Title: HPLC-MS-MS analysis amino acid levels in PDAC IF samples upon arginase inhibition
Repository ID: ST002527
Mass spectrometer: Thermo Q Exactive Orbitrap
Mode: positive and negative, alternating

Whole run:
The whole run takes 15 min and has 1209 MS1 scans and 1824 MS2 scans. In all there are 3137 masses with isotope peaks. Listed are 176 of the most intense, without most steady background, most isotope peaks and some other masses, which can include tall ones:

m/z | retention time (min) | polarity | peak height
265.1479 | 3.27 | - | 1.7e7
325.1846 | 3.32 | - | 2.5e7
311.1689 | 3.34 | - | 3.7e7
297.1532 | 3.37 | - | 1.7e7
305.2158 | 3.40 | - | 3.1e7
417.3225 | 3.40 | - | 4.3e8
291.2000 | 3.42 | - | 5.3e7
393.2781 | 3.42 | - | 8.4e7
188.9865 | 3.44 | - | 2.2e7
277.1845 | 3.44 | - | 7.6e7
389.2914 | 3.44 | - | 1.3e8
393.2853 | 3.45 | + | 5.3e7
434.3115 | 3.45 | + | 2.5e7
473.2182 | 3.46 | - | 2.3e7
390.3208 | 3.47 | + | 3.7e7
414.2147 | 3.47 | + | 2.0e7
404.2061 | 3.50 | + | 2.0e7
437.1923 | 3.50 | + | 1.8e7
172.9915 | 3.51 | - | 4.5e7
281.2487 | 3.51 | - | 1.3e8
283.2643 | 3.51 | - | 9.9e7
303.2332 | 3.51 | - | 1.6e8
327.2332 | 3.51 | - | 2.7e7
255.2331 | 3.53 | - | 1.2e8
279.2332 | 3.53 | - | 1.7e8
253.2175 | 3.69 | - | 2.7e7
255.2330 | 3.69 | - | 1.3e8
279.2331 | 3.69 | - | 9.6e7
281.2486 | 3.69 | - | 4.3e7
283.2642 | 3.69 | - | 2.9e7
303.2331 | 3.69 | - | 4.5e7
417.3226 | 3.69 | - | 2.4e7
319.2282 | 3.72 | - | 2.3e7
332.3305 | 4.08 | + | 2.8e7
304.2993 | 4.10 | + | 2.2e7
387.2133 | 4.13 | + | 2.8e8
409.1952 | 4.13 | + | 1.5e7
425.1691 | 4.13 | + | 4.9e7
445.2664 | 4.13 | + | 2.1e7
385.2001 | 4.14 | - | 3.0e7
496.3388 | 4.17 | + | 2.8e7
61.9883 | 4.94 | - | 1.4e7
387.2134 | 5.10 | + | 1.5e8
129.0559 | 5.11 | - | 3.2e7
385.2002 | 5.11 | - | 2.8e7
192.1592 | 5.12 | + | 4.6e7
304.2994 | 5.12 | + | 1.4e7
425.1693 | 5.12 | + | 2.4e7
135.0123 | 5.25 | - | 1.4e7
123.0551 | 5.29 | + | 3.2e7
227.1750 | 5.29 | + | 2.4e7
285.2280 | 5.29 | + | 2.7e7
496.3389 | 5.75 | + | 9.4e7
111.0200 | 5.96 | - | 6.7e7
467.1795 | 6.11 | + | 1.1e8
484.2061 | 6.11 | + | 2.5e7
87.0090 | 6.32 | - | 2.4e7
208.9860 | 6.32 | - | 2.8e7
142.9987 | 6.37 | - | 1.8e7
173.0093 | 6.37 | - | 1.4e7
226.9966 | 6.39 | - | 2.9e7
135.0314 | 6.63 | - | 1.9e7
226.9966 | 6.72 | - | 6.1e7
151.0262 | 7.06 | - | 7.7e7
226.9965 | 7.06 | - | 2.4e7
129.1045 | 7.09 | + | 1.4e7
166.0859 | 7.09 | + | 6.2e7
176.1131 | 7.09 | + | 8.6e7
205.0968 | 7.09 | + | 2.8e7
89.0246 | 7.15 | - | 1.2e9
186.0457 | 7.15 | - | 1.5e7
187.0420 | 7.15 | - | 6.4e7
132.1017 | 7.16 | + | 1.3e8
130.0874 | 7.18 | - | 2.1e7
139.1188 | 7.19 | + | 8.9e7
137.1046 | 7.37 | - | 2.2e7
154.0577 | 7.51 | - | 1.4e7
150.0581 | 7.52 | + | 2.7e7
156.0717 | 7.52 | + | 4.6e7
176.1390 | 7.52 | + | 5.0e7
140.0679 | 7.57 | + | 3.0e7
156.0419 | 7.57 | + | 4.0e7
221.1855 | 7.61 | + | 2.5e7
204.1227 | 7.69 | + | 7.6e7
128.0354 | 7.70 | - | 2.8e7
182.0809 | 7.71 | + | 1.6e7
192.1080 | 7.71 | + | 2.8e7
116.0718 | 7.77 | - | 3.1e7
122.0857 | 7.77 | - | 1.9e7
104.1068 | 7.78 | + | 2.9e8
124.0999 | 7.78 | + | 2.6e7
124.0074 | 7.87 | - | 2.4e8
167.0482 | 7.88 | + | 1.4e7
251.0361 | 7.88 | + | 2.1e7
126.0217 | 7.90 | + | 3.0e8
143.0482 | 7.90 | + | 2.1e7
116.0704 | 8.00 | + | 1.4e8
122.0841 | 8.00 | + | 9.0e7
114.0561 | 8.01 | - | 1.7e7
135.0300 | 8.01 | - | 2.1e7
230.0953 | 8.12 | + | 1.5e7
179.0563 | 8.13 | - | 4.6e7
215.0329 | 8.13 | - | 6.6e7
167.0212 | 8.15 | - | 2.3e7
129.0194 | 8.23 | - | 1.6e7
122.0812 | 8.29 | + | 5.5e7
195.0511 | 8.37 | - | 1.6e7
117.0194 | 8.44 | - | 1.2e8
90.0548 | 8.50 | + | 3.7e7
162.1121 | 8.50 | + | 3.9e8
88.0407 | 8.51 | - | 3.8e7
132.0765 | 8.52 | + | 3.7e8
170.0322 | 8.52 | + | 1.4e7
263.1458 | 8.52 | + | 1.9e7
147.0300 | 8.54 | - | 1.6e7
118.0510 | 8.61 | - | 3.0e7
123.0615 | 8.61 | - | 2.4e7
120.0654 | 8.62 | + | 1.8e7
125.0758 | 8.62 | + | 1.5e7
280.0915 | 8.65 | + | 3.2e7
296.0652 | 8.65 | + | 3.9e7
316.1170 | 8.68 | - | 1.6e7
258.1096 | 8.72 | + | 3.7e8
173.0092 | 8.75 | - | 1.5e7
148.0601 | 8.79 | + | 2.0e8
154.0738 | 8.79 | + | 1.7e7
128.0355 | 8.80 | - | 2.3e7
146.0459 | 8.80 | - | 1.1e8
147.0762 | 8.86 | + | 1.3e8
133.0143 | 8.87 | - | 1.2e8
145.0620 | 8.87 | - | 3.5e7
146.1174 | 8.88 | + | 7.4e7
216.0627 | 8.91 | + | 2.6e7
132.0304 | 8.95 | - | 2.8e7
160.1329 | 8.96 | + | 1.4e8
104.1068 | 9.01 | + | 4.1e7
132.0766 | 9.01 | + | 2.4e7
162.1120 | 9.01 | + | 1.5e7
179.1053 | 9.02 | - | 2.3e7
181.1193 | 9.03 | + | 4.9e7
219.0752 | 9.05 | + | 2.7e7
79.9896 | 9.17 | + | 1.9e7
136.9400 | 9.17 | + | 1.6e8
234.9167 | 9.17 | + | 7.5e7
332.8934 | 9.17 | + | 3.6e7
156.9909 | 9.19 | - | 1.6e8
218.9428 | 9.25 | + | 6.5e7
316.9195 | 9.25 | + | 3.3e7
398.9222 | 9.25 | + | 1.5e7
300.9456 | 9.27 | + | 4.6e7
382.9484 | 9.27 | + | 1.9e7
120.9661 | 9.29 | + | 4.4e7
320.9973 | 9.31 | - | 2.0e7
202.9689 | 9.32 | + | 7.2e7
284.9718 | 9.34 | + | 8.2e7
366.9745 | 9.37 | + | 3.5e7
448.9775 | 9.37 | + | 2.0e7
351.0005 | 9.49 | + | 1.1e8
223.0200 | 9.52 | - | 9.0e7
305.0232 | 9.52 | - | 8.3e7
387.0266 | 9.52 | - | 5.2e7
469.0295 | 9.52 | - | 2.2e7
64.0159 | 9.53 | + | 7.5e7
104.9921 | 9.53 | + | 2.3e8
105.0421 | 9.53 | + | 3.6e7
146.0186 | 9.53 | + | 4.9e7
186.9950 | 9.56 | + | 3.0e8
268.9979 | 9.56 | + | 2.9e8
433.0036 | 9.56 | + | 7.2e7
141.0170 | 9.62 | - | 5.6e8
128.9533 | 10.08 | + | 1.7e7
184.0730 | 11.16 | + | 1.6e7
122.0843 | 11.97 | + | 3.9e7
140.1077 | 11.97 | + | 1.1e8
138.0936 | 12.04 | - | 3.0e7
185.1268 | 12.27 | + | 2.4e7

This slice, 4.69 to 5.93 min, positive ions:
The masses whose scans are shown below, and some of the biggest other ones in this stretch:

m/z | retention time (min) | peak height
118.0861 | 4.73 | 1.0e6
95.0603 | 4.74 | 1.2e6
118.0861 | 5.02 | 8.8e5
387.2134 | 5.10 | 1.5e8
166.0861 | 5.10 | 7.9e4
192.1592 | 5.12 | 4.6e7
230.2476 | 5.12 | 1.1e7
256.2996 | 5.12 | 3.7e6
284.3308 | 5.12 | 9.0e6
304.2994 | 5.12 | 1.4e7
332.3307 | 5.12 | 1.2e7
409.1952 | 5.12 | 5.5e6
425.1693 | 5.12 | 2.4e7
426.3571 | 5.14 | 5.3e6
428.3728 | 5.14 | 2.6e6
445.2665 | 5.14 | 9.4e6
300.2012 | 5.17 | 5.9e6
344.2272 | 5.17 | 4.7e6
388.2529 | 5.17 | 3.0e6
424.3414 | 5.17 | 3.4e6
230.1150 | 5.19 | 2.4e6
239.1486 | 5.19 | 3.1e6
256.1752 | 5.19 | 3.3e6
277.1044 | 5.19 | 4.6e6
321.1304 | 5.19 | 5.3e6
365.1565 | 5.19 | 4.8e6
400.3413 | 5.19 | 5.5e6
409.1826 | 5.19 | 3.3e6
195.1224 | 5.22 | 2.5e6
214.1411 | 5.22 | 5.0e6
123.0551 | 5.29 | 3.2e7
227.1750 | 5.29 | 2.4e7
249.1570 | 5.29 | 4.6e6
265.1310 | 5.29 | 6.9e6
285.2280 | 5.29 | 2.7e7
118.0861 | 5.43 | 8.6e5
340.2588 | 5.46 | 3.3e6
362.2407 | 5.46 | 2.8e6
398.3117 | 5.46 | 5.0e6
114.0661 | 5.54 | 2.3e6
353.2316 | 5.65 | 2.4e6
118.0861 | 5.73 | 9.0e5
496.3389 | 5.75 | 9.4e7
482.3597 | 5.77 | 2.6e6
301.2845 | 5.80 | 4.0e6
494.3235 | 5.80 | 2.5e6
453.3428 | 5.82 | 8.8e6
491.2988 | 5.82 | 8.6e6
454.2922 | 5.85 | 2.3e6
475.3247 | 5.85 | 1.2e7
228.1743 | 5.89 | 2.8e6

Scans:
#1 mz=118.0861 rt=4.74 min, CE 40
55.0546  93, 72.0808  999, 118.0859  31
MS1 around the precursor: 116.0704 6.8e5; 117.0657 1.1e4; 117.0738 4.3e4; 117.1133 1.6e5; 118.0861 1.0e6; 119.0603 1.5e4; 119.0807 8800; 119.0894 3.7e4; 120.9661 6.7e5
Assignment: Composition C5H12NO2+; not identified further. (p = 1.00). Likely class: Carboxylic acids and derivatives.
Peak formulas, by exact mass:
  55.0546 C4H7+ loss of CH5NO2
  72.0808 C4H10N+ loss of CH2O2
  118.0859 precursor

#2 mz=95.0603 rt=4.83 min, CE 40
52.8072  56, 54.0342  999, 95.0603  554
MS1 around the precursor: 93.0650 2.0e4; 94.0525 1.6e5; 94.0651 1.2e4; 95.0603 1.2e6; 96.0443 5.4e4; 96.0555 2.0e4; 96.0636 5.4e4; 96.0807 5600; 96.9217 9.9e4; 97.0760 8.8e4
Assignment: Composition C5H7N2+; not identified further. A better scan would help confirm this. (p = 0.96).
Peak formulas, by exact mass:
  54.0342 C3H4N+ loss of C2H3N
  95.0603 precursor

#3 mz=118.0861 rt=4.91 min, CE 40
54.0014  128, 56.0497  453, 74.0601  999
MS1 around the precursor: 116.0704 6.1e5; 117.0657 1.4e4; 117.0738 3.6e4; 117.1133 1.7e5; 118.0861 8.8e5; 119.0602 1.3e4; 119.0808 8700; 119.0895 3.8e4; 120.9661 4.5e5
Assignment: Composition C5H12NO2+; not identified further. (p = 0.99).
Peak formulas, by exact mass:
  56.0497 C3H6N+ loss of C2H6O2
  74.0601 C3H8NO+ loss of C2H4O

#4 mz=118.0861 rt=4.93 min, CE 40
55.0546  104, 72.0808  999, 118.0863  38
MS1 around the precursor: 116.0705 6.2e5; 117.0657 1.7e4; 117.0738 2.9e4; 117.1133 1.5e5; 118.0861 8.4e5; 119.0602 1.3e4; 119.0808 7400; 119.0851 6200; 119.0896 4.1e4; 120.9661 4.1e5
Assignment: Composition C5H12NO2+; not identified further. (p = 1.00). Likely class: Carboxylic acids and derivatives.
Peak formulas, by exact mass:
  55.0546 C4H7+ loss of CH5NO2
  72.0808 C4H10N+ loss of CH2O2
  118.0863 precursor

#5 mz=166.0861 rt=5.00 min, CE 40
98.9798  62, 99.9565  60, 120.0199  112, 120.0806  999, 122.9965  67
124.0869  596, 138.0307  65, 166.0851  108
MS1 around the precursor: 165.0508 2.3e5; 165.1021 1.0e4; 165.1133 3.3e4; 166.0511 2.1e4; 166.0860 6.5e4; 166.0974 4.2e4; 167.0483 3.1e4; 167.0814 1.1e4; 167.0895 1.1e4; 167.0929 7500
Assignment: Likely formula C9H11NO2 ([M+H]+, ion C9H12NO2+). (p = 0.83) The spectrum may be mixed.
Peak formulas, by exact mass:
  120.0199 C7H4O2+•
  120.0806 C8H10N+ loss of CH2O2
  166.0851 precursor
Chance of each structure for C9H11NO2 [M+H]+:
  Phenylalanine, NC(Cc1ccccc1)C(=O)O (0.17)
  none of these (0.83)

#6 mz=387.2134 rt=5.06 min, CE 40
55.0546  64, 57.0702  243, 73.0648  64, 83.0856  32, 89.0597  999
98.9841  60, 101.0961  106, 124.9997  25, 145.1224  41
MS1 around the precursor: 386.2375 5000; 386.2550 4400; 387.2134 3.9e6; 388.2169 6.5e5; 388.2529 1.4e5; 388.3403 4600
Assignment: Tentatively bis[2-(2-butoxyethoxy)ethyl] hydrogen phosphate, CCCCOCCOCCOP(=O)(O)OCCOCCOCCCC (C16H35O8P, [M+H]+). (p = 0.70). Likely class: Organic phosphoric acids and derivatives.
Peak formulas, by exact mass:
  55.0546 C4H7+
  57.0702 C4H9+
  73.0648 C4H9O+
  89.0597 C4H9O2+
  98.9841 H4O4P+
  101.0961 C6H13O+
  145.1224 C8H17O2+
Chance of each structure for C16H35O8P [M+H]+:
  bis[2-(2-butoxyethoxy)ethyl] hydrogen phosphate, CCCCOCCOCCOP(=O)(O)OCCOCCOCCCC (0.70)
  none of these (0.30)

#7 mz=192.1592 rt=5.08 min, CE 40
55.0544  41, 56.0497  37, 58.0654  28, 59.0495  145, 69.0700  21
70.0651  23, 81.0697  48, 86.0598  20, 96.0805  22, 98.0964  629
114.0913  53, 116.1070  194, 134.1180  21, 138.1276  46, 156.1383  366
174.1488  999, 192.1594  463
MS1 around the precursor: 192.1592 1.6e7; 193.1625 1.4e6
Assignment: Triisopropanolamine, C9H21NO3, [M+H]+, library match (level 2). SMILES CC(O)CN(CC(C)O)CC(C)O.
Peak formulas, by exact mass:
  59.0495 C3H7O+
  81.0697 C6H9+
  96.0805 C6H10N+
  98.0964 C6H12N+
  114.0913 C6H12NO+
  116.1070 C6H14NO+ loss of C3H8O2
  138.1276 C9H16N+ loss of 3 H2O
  156.1383 C9H18NO+ loss of 2 H2O
  174.1488 C9H20NO2+ loss of H2O
  192.1594 precursor

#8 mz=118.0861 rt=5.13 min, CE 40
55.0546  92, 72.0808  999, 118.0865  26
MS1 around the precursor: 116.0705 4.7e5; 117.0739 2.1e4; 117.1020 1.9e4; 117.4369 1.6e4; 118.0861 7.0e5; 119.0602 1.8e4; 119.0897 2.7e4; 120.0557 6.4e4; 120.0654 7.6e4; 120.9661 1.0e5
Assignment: Composition C5H12NO2+; not identified further. (p = 1.00). Likely class: Carboxylic acids and derivatives.
Peak formulas, by exact mass:
  55.0546 C4H7+ loss of CH5NO2
  72.0808 C4H10N+ loss of CH2O2
  118.0865 precursor

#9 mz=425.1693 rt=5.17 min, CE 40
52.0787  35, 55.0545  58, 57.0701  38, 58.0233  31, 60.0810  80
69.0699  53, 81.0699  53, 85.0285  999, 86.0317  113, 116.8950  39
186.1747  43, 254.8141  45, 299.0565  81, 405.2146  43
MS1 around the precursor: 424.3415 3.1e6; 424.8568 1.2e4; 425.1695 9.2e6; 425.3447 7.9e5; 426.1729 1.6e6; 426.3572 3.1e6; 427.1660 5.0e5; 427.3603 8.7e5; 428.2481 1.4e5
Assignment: Comes out with scan 6, and the two masses fit one molecule, C16H35O8P, as [M+H]+ there and [M+K]+ here. Tentatively bis[2-(2-butoxyethoxy)ethyl] hydrogen phosphate, CCCCOCCOCCOP(=O)(O)OCCOCCOCCCC (C16H35O8P, [M+K]+). (p = 0.64). Likely class: Organic phosphoric acids and derivatives. Another ion of the same compound would help confirm this.
Peak formulas, by exact mass:
  55.0545 C4H7+
  69.0699 C5H9+
  81.0699 C6H9+
  85.0285 C4H5O2+

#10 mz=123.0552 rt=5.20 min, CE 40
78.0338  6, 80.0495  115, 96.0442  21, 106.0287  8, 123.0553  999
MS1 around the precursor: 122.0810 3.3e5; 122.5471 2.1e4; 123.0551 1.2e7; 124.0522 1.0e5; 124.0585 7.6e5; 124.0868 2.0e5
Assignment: [M+H]+ of C6H6N2O, probably Nicotinamide, NC(=O)c1cccnc1. (p = 0.90). Likely class: Pyridines and derivatives.
Peak formulas, by exact mass:
  78.0338 C5H4N+ loss of CH3NO
  80.0495 C5H6N+ loss of HNCO
  96.0442 C5H6NO+ loss of HCN
  106.0287 C6H4NO+ loss of NH3
  123.0553 precursor
Chance of each structure for C6H6N2O [M+H]+:
  Nicotinamide, NC(=O)c1cccnc1 (0.90)
  none of these (0.10)

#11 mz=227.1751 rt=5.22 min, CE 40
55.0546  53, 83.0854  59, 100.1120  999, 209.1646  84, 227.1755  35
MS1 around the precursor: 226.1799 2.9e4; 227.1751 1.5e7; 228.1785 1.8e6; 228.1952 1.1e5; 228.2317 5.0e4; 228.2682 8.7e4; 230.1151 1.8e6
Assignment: Tentatively 1,8-diazacyclotetradecane-2,7-dione, O=C1CCCCC(=O)NCCCCCCN1 (C12H22N2O2, [M+H]+). (p = 0.64).
Peak formulas, by exact mass:
  55.0546 C4H7+
  83.0854 C6H11+
  100.1120 C6H14N+
  209.1646 C12H21N2O+ loss of H2O
  227.1755 precursor
Chance of each structure for C12H22N2O2 [M+H]+:
  1,8-diazacyclotetradecane-2,7-dione, O=C1CCCCC(=O)NCCCCCCN1 (0.64)
  none of these (0.36)

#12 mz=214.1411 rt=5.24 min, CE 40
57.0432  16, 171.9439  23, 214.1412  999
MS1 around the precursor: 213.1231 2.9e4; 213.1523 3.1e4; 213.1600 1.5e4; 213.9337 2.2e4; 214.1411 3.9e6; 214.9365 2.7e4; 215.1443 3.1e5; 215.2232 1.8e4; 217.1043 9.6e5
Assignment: Composition C9H21NNaO3+; not identified further. Another ion of the same compound would help confirm this.

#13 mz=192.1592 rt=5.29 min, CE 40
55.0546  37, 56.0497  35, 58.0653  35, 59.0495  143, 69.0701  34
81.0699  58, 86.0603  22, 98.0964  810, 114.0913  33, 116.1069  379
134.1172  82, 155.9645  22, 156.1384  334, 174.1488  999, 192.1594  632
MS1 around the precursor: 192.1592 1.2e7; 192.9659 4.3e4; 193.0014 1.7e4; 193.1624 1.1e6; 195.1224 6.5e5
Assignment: Level 2: Triisopropanolamine | C9H21NO3 | [M+H]+ | CC(O)CN(CC(C)O)CC(C)O.
Peak formulas, by exact mass:
  59.0495 C3H7O+
  81.0699 C6H9+
  98.0964 C6H12N+
  114.0913 C6H12NO+
  116.1069 C6H14NO+ loss of C3H8O2
  156.1384 C9H18NO+ loss of 2 H2O
  174.1488 C9H20NO2+ loss of H2O
  192.1594 precursor

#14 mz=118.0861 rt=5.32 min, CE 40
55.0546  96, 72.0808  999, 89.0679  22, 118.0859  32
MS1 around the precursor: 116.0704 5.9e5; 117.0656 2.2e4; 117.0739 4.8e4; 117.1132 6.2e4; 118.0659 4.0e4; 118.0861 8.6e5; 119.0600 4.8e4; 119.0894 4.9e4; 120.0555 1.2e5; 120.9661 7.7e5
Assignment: Composition C5H12NO2+; not identified further. (p = 1.00). Likely class: Carboxylic acids and derivatives.
Peak formulas, by exact mass:
  55.0546 C4H7+ loss of CH5NO2
  72.0808 C4H10N+ loss of CH2O2
  118.0859 precursor

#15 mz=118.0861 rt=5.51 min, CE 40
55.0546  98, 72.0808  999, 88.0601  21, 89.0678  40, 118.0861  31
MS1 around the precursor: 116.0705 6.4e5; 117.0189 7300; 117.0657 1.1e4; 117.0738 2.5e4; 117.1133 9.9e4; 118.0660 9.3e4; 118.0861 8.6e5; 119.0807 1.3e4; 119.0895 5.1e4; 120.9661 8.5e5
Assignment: Composition C5H12NO2+; not identified further. (p = 1.00). Likely class: Carboxylic acids and derivatives.
Peak formulas, by exact mass:
  55.0546 C4H7+ loss of CH5NO2
  72.0808 C4H10N+ loss of CH2O2
  118.0861 precursor

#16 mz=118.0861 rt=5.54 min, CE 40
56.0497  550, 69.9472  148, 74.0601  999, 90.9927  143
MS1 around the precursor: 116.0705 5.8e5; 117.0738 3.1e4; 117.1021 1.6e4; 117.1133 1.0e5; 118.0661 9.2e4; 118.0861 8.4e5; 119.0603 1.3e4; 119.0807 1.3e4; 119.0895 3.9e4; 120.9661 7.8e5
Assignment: Composition C5H12NO2+; not identified further. (p = 0.99).
Peak formulas, by exact mass:
  56.0497 C3H6N+ loss of C2H6O2
  74.0601 C3H8NO+ loss of C2H4O

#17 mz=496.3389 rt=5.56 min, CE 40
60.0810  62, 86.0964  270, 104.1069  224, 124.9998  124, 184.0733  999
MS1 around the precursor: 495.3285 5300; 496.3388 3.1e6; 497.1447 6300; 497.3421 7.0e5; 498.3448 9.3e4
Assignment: Fragments are those of a lysophosphatidylcholine. Mass fits LPC 16:0, C24H50NO7P, as [M+H]+.
Peak formulas, by exact mass:
  60.0810 C3H10N+
  86.0964 C5H12N+
  104.1069 C5H14NO+
  124.9998 C2H6O4P+
  184.0733 C5H15NO4P+

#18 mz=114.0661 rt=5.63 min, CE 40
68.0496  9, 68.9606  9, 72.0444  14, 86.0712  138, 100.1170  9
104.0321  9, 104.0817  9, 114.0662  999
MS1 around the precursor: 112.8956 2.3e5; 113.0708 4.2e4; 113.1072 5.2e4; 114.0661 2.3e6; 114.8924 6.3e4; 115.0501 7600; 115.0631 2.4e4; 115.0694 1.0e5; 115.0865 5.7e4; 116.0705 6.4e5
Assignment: Tentatively Creatinine, CN1CC(=O)NC1=N or a related isomer (C4H7N3O, [M+H]+). (p = 0.52).
Peak formulas, by exact mass:
  72.0444 C3H6NO+ loss of CH2N2
  86.0712 C3H8N3+ loss of CO
  114.0662 precursor
Chance of each structure:
  Creatinine, CN1CC(=O)NC1=N as [M+H]+ (0.26)
  Creatine, CN(CC(=O)O)C(=N)N as [M+H-H2O]+ (0.07)
  none of these (0.67)

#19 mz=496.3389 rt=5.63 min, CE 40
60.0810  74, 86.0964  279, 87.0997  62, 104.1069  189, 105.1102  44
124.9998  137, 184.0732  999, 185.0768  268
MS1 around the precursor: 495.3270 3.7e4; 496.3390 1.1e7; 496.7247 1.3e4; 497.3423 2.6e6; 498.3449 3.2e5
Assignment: lysophosphatidylcholine; LPC 16:0; C24H50NO7P; [M+H]+.
Peak formulas, by exact mass:
  60.0810 C3H10N+
  86.0964 C5H12N+
  104.1069 C5H14NO+
  124.9998 C2H6O4P+
  184.0732 C5H15NO4P+

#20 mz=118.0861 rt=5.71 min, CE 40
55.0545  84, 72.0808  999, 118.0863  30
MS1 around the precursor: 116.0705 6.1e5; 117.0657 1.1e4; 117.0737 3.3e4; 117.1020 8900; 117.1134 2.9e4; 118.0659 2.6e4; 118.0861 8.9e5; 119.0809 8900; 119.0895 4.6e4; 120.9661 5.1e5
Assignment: Composition C5H12NO2+; not identified further. (p = 1.00). Likely class: Carboxylic acids and derivatives.
Peak formulas, by exact mass:
  55.0545 C4H7+ loss of CH5NO2
  72.0808 C4H10N+ loss of CH2O2
  118.0863 precursor

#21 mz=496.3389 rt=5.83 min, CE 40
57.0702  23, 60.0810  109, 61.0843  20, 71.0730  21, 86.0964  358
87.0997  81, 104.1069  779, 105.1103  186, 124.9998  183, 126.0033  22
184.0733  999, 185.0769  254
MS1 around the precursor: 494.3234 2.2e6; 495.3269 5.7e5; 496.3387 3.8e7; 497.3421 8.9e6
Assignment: Level 3: LPC 16:0 | C24H50NO7P | [M+H]+.
Peak formulas, by exact mass:
  60.0810 C3H10N+
  86.0964 C5H12N+
  104.1069 C5H14NO+
  124.9998 C2H6O4P+
  184.0733 C5H15NO4P+

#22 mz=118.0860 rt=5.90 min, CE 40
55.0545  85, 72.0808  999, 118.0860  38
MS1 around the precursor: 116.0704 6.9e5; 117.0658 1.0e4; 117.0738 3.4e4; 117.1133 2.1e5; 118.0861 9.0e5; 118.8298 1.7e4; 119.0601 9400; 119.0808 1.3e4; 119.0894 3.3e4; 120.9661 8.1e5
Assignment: Composition C5H12NO2+; not identified further. (p = 1.00). Likely class: Carboxylic acids and derivatives.
Peak formulas, by exact mass:
  55.0545 C4H7+ loss of CH5NO2
  72.0808 C4H10N+ loss of CH2O2
  118.0860 precursor

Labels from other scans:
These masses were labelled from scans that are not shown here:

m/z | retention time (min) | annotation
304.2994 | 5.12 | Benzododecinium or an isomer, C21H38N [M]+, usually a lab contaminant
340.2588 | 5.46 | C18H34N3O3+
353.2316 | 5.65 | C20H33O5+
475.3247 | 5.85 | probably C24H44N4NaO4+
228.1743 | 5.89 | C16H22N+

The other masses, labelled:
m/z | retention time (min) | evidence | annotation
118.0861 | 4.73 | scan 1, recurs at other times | C5H12NO2+ (perhaps background, or a peak's tail)
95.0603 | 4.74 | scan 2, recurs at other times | probably C5H7N2+ (perhaps background, or a peak's tail)
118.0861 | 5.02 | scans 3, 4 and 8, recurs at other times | C5H12NO2+ (perhaps background, or a peak's tail)
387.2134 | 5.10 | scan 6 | tentatively bis[2-(2-butoxyethoxy)ethyl] hydrogen phosphate, C16H35O8P [M+H]+, usually a lab contaminant
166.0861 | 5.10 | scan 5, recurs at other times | probably C9H11NO2 [M+H]+ (the spectrum may be mixed) (perhaps background, or a peak's tail)
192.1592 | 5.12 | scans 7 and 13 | putatively Triisopropanolamine, C9H21NO3 [M+H]+, usually a lab contaminant
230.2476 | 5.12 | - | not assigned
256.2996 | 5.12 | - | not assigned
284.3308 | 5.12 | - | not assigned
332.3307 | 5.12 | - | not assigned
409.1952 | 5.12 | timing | probably [M+Na]+ of the molecule that gives 387.2134 (C16H35O8P), usually a lab contaminant
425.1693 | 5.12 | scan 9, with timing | probably [M+K]+ of the molecule that gives 387.2134 (C16H35O8P), usually a lab contaminant
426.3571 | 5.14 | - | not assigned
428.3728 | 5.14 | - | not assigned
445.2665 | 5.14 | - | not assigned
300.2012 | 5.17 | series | likely an ethoxylated polymer, in a series with steps of C2H4O
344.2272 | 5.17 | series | likely an ethoxylated polymer, in a series with steps of C2H4O
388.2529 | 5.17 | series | likely an ethoxylated polymer, in a series with steps of C2H4O
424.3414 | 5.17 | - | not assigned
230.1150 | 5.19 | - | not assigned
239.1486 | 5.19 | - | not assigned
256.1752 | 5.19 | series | likely an ethoxylated polymer, in a series with steps of C2H4O
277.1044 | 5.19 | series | likely an ethoxylated polymer, in a series with steps of C2H4O
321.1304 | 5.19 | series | likely an ethoxylated polymer, in a series with steps of C2H4O
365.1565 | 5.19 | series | likely an ethoxylated polymer, in a series with steps of C2H4O
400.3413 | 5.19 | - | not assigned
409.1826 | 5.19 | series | likely an ethoxylated polymer, in a series with steps of C2H4O
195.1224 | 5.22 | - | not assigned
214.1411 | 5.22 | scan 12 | probably C9H21NNaO3+
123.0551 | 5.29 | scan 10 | likely Nicotinamide, C6H6N2O [M+H]+
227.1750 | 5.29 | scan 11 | tentatively 1,8-diazacyclotetradecane-2,7-dione, C12H22N2O2 [M+H]+, usually a lab contaminant
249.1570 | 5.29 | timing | probably [M+Na]+ of the molecule that gives 227.1750 (tentatively 1,8-diazacyclotetradecane-2,7-dione), usually a lab contaminant
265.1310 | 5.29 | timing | probably [M+K]+ of the molecule that gives 227.1750 (tentatively 1,8-diazacyclotetradecane-2,7-dione), usually a lab contaminant
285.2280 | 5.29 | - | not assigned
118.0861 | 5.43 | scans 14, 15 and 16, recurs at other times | C5H12NO2+ (perhaps background, or a peak's tail)
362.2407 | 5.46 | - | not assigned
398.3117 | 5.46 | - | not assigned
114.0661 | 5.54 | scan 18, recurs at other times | tentatively Creatinine or an isomer, C4H7N3O [M+H]+ (perhaps background, or a peak's tail)
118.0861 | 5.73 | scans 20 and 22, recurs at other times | C5H12NO2+ (perhaps background, or a peak's tail)
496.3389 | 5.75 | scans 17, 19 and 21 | LPC 16:0, C24H50NO7P [M+H]+
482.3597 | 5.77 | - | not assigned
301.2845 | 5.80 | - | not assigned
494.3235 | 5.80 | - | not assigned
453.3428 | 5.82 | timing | probably [M+H]+ of the molecule that gives 475.3247 (C24H44N4O4)
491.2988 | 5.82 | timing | probably [M+K]+ of the molecule that gives 475.3247 (C24H44N4O4)
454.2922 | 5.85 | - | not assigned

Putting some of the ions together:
- At 5.10 min, 3 masses probably come from one molecule, tentatively bis[2-(2-butoxyethoxy)ethyl] hydrogen phosphate (C16H35O8P), usually a lab contaminant: 387.2134 [M+H]+, 409.1952 [M+Na]+ and 425.1693 [M+K]+.
- At 5.29 min, 3 masses probably come from one molecule, tentatively 1,8-diazacyclotetradecane-2,7-dione (C12H22N2O2), usually a lab contaminant: 227.1750 [M+H]+, 249.1570 [M+Na]+ and 265.1310 [M+K]+.
- At 5.85 min, 3 masses probably come from one molecule, C24H44N4O4: 475.3247 [M+Na]+, 453.3428 [M+H]+ and 491.2988 [M+K]+.